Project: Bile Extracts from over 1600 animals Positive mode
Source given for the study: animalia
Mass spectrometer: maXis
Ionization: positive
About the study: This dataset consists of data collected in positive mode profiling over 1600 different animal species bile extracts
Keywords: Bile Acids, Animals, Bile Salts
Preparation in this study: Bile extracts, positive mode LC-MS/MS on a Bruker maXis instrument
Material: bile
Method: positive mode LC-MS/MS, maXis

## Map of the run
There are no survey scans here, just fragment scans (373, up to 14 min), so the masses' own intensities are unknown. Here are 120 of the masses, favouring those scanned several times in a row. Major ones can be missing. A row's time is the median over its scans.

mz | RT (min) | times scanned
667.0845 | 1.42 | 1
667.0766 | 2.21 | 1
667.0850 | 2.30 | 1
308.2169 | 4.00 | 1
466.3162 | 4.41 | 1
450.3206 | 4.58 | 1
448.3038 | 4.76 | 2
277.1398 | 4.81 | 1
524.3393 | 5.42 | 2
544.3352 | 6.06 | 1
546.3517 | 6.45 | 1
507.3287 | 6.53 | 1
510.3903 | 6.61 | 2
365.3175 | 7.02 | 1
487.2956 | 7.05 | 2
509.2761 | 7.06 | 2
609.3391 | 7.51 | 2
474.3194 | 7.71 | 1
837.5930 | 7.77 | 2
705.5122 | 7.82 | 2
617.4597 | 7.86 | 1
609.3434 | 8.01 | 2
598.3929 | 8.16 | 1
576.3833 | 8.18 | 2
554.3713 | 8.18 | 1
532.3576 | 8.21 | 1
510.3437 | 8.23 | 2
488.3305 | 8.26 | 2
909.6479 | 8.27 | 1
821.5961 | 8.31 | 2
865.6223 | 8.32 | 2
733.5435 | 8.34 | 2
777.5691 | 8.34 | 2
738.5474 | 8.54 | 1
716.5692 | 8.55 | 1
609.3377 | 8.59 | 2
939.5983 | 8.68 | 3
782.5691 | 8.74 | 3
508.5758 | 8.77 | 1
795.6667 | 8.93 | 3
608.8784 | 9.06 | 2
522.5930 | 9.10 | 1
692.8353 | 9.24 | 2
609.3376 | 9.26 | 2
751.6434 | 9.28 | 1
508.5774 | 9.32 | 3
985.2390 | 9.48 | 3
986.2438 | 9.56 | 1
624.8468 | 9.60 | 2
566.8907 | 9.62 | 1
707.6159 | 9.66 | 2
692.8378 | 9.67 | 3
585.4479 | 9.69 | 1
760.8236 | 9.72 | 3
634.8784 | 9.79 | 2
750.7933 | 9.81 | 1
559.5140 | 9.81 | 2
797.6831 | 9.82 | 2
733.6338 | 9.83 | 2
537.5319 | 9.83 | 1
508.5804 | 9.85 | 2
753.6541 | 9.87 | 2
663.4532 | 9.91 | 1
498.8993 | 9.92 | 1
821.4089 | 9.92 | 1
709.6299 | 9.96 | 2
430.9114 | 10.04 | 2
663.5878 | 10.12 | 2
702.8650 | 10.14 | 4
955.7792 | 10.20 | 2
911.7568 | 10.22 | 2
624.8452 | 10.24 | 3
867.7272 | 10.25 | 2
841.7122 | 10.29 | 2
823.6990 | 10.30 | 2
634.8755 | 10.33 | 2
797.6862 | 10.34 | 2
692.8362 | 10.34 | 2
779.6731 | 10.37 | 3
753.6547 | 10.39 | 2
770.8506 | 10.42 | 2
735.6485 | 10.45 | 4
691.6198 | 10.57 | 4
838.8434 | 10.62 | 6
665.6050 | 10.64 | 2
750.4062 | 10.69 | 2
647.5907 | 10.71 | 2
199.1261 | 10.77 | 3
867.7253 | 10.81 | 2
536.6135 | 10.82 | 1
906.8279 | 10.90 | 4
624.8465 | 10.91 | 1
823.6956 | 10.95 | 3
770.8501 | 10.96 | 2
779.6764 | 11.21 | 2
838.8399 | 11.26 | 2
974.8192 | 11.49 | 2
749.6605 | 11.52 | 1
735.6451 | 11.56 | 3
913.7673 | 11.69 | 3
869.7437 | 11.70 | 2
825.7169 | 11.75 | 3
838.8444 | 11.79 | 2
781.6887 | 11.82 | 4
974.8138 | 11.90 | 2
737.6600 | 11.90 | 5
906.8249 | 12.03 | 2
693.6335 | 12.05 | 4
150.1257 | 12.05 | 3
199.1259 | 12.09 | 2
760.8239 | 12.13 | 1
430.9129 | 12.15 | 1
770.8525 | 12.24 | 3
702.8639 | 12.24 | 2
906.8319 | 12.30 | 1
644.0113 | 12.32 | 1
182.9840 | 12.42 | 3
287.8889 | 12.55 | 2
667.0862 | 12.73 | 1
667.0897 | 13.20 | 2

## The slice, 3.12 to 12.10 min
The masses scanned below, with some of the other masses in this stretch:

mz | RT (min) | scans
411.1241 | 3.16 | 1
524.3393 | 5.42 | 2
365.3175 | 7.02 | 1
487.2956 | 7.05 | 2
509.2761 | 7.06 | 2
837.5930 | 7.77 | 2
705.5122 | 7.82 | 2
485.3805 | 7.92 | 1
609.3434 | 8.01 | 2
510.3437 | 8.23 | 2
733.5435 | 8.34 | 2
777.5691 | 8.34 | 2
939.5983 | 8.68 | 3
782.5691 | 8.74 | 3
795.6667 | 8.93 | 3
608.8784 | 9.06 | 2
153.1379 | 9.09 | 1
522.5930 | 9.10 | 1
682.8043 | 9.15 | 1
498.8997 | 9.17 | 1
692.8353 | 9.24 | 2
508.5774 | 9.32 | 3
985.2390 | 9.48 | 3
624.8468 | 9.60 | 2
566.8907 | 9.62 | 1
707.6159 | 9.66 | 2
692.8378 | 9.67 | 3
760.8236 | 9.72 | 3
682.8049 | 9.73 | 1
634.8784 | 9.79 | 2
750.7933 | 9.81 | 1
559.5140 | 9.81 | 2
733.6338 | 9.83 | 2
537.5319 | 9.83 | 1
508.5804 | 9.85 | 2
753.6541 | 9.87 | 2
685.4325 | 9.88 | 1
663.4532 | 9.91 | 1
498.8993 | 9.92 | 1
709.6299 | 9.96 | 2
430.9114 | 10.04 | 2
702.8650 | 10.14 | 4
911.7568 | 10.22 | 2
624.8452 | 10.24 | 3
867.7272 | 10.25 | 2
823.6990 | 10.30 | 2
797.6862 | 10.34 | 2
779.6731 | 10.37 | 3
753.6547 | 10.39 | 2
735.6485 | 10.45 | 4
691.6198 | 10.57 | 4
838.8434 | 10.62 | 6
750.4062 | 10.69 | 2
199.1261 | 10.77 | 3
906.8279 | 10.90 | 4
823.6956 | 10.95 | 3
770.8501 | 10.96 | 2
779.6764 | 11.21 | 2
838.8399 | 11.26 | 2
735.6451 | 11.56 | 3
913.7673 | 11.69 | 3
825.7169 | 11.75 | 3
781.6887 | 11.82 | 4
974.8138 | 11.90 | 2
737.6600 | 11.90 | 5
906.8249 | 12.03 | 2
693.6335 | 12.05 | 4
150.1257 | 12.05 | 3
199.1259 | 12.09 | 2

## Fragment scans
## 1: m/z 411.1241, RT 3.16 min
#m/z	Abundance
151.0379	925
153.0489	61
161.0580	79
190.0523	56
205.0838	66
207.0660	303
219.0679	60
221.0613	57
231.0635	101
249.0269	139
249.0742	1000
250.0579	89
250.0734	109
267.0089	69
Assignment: Precursor loses C6H10O5 to 249.0742, C6H12O6 to 231.0635.

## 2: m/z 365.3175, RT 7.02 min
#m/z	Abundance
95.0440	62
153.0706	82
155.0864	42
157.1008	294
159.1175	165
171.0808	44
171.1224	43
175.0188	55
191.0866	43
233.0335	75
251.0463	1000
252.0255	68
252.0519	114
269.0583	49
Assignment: Tentative composition C27H41+. This scan alone may not settle the call. Some main peaks are unassigned, so the spectrum may be mixed.

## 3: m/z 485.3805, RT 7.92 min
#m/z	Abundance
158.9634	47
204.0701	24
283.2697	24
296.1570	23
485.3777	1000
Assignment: Tentative composition C28H53O6+. Another ion of the same compound would help confirm this.

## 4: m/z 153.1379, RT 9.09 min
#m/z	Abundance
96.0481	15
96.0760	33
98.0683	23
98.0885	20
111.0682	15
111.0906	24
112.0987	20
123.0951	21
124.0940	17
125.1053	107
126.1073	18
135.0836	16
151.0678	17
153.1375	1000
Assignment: Composition C9H17N2+; not identified further.

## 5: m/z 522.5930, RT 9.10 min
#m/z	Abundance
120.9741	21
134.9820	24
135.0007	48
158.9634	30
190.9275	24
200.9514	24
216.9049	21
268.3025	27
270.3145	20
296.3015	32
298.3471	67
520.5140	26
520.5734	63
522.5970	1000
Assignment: Tentative composition C36H76N+. This scan alone may not settle the call.

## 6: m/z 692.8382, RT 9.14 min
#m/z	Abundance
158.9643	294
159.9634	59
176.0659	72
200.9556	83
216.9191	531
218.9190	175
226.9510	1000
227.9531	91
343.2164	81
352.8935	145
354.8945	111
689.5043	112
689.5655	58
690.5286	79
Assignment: Reads as inorganic or metal-containing ion. Confidence 0.80.

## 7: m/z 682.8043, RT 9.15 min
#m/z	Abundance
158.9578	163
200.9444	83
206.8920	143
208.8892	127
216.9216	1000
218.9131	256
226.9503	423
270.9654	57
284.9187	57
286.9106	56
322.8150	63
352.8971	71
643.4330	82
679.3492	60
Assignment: Reads as inorganic or metal-containing ion. Confidence 0.80.

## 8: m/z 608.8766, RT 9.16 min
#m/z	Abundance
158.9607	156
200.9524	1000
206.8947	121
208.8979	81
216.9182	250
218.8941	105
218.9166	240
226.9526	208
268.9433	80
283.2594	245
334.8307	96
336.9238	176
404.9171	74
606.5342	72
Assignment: Reads as inorganic or metal-containing ion. This scan alone may not settle the call. Confidence 0.78.

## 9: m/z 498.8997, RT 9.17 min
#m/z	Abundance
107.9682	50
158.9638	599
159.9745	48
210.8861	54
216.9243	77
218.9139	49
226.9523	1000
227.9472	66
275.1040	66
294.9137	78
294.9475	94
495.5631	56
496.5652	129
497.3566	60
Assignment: Reads as salt cluster ion. This scan alone may not settle the call. Confidence 0.78.

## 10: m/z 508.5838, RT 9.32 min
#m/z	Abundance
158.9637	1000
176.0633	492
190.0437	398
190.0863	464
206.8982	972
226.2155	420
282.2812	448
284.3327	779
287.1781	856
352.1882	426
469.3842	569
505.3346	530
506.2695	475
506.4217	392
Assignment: Tentative composition C35H74N+. This scan alone may not settle the call.

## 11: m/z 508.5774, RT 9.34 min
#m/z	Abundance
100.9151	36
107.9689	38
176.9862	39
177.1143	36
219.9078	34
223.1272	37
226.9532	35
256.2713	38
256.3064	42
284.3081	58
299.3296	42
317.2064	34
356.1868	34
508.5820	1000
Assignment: Tentative composition C35H74N+. This scan alone may not settle the call.

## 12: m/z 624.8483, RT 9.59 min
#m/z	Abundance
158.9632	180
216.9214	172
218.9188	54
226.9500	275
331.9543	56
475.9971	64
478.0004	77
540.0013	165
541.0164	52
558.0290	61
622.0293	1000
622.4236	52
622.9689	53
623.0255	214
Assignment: Reads as inorganic or metal-containing ion. This scan alone may not settle the call. Confidence 0.76.

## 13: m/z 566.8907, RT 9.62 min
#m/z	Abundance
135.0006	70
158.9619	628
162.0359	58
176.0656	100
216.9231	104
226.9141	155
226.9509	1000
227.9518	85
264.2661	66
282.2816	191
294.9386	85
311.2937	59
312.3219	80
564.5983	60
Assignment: Reads as salt cluster ion. Confidence 0.57.

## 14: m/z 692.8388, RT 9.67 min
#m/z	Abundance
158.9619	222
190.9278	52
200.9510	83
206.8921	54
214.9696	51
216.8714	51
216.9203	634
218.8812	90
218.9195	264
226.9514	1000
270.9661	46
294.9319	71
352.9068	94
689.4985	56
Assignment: Reads as inorganic or metal-containing ion. Confidence 0.80.

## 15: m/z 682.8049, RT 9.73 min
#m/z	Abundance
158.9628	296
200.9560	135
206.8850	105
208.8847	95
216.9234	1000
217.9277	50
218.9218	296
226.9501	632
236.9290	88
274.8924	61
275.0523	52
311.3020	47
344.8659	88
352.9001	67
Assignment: Reads as inorganic or metal-containing ion. Confidence 0.80.

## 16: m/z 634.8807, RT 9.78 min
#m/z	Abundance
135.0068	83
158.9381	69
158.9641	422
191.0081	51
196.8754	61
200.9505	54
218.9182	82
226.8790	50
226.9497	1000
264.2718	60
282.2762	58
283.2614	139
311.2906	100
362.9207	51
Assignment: Reads as salt cluster ion. Confidence 0.80.

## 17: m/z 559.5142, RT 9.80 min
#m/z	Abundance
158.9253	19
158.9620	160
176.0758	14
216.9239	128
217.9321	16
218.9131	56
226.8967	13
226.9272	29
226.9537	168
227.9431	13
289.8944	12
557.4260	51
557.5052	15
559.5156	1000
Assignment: Reads as inorganic or metal-containing ion. Confidence 0.80.

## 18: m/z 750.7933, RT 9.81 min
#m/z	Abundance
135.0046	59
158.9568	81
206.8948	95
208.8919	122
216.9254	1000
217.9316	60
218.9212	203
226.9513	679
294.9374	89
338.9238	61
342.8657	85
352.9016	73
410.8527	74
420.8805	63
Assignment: Probably not a sample metabolite as such: salt cluster ion, C9H9O18Cl2Na12+. Confidence 0.58.

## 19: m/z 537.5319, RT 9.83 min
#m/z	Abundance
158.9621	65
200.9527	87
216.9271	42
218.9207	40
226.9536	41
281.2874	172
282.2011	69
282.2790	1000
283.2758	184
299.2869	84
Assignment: Tentatively N-[2-(hexadecanoylamino)ethyl]hexadecanamide, CCCCCCCCCCCCCCCC(=O)NCCNC(=O)CCCCCCCCCCCCCCC or a related isomer (C34H68N2O2, [M+H]+). Confidence 0.61. Likely class: Fatty Acyls. This scan alone may not settle the call.
Fragment ions:
  282.2790 = C18H36NO+
  283.2758 = C17H35N2O+

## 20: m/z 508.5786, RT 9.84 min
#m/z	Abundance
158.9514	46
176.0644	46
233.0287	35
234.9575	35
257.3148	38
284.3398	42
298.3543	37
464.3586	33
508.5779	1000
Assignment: Tentative composition C35H74N+. This scan alone may not settle the call.

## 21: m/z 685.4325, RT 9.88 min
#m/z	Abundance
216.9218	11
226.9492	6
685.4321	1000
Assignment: Composition C42H63NaO4P+; not identified further. Another ion of the same compound would help confirm this.

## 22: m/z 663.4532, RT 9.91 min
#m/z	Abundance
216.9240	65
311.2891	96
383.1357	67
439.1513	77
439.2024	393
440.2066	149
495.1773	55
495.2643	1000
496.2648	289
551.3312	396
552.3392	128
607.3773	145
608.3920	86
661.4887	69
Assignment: Likely Tris(2,4-di-tert-butylphenyl)phosphate, CC(C)(C)c1ccc(OP(=O)(Oc2ccc(C(C)(C)C)cc2C(C)(C)C)Oc2ccc(C(C)(C)C)cc2C(C)(C)C)c(C(C)(C)C)c1 (C42H63O4P, [M+H]+). Confidence 0.79. Likely class: Organic phosphoric acids and derivatives.
Structure candidates for C42H63O4P [M+H]+, most likely first:
  Tris(2,4-di-tert-butylphenyl)phosphate, CC(C)(C)c1ccc(OP(=O)(Oc2ccc(C(C)(C)C)cc2C(C)(C)C)Oc2ccc(C(C)(C)C)cc2C(C)(C)C)c(C(C)(C)C)c1 (79%)
  none of these (21%)
Fragment ions:
  439.2024 = C26H32O4P+
  495.2643 = C30H40O4P+
  551.3312 = C34H48O4P+

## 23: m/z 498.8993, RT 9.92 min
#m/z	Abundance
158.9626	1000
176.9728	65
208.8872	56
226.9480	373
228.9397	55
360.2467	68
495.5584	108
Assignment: Reads as salt cluster ion. Confidence 0.80.

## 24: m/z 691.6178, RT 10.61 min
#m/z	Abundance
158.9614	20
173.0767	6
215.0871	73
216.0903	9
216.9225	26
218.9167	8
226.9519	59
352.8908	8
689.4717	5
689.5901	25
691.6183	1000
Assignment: Reads as inorganic or metal-containing ion. Confidence 0.80.

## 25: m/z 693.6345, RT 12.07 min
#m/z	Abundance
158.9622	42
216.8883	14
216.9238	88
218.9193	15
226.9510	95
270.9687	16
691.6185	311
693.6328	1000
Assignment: Reads as inorganic or metal-containing ion. Confidence 0.80.

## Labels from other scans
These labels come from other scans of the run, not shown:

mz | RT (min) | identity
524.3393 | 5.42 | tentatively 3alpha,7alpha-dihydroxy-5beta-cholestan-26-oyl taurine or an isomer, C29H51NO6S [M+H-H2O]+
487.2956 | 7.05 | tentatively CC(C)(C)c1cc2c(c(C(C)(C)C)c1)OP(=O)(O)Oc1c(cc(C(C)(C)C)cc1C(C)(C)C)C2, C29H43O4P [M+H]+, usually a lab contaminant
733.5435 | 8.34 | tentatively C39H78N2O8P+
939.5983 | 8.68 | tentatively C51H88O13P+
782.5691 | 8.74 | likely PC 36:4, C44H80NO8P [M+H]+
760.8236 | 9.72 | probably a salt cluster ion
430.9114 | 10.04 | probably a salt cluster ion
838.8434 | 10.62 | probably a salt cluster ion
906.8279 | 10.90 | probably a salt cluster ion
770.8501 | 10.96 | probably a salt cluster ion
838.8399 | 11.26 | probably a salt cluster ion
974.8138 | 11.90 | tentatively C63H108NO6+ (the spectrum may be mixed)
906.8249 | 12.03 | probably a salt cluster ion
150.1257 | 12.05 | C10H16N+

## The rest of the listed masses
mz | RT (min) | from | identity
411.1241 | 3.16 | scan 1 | not assigned
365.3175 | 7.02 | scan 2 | tentatively C27H41+ (the spectrum may be mixed)
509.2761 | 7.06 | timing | probably [M+Na]+ of the molecule that gives 487.2956 (C29H43O4P), usually a lab contaminant
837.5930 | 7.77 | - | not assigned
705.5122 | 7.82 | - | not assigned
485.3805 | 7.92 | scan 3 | tentatively C28H53O6+
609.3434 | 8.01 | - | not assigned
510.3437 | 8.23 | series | probably an ethoxylated polymer, in a series 44.026 Da apart in neutral mass
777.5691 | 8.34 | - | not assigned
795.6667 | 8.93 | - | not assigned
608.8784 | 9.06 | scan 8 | probably an inorganic or metal-containing ion
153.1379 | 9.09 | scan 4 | probably C9H17N2+
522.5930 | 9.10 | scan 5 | tentatively C36H76N+
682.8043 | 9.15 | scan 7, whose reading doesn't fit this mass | not assigned
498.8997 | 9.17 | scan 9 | probably a salt cluster ion
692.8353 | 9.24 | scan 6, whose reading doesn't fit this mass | not assigned
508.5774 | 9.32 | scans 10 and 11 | tentatively C35H74N+
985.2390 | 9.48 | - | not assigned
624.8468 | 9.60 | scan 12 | probably an inorganic or metal-containing ion
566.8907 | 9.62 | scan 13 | probably a salt cluster ion
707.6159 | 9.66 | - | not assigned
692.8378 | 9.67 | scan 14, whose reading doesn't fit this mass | not assigned
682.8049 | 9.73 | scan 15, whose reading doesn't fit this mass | not assigned
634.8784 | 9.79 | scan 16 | probably a salt cluster ion
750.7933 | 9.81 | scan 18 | probably a salt cluster ion
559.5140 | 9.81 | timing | probably [M+Na]+ of the molecule that gives 537.5319 (tentatively N-[2-(hexadecanoylamino)ethyl]hexadecanamide or an isomer), usually a lab contaminant
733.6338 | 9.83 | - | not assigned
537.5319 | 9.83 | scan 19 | tentatively N-[2-(hexadecanoylamino)ethyl]hexadecanamide or an isomer, C34H68N2O2 [M+H]+, usually a lab contaminant
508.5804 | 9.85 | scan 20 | tentatively C35H74N+
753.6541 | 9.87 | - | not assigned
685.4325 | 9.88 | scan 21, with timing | probably [M+Na]+ of the molecule that gives 663.4532 (likely Tris(2,4-di-tert-butylphenyl)phosphate), usually a lab contaminant
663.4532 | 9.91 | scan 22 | likely Tris(2,4-di-tert-butylphenyl)phosphate, C42H63O4P [M+H]+, usually a lab contaminant
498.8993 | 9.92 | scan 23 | probably a salt cluster ion
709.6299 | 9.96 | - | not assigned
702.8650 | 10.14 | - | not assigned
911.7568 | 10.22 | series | probably an ethoxylated polymer, in a series 44.026 Da apart in neutral mass
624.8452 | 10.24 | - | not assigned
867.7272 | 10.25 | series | probably an ethoxylated polymer, in a series 44.026 Da apart in neutral mass
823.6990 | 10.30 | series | probably an ethoxylated polymer, in a series 44.026 Da apart in neutral mass
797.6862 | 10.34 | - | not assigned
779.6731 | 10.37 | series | probably an ethoxylated polymer, in a series 44.026 Da apart in neutral mass
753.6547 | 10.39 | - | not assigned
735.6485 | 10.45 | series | probably an ethoxylated polymer, in a series 44.026 Da apart in neutral mass
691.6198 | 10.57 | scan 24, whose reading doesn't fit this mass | probably an ethoxylated polymer, in a series 44.026 Da apart in neutral mass
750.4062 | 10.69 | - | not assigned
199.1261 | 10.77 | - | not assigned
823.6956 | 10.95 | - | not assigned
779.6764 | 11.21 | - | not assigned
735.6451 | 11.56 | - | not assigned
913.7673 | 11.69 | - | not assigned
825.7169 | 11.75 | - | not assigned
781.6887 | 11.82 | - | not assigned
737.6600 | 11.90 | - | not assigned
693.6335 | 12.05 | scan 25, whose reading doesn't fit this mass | not assigned
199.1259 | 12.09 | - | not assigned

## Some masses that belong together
- At 7.05 min, 2 masses probably come from one molecule, tentatively CC(C)(C)c1cc2c(c(C(C)(C)C)c1)OP(=O)(O)Oc1c(cc(C(C)(C)C)cc1C(C)(C)C)C2 (C29H43O4P), usually a lab contaminant: 487.2956 [M+H]+ and 509.2761 [M+Na]+.
- At 9.83 min, 2 masses probably come from one molecule, tentatively N-[2-(hexadecanoylamino)ethyl]hexadecanamide or an isomer (C34H68N2O2), usually a lab contaminant: 537.5319 [M+H]+ and 559.5140 [M+Na]+.
- At 9.91 min, 2 masses probably come from one molecule, likely Tris(2,4-di-tert-butylphenyl)phosphate (C42H63O4P), usually a lab contaminant: 663.4532 [M+H]+ and 685.4325 [M+Na]+.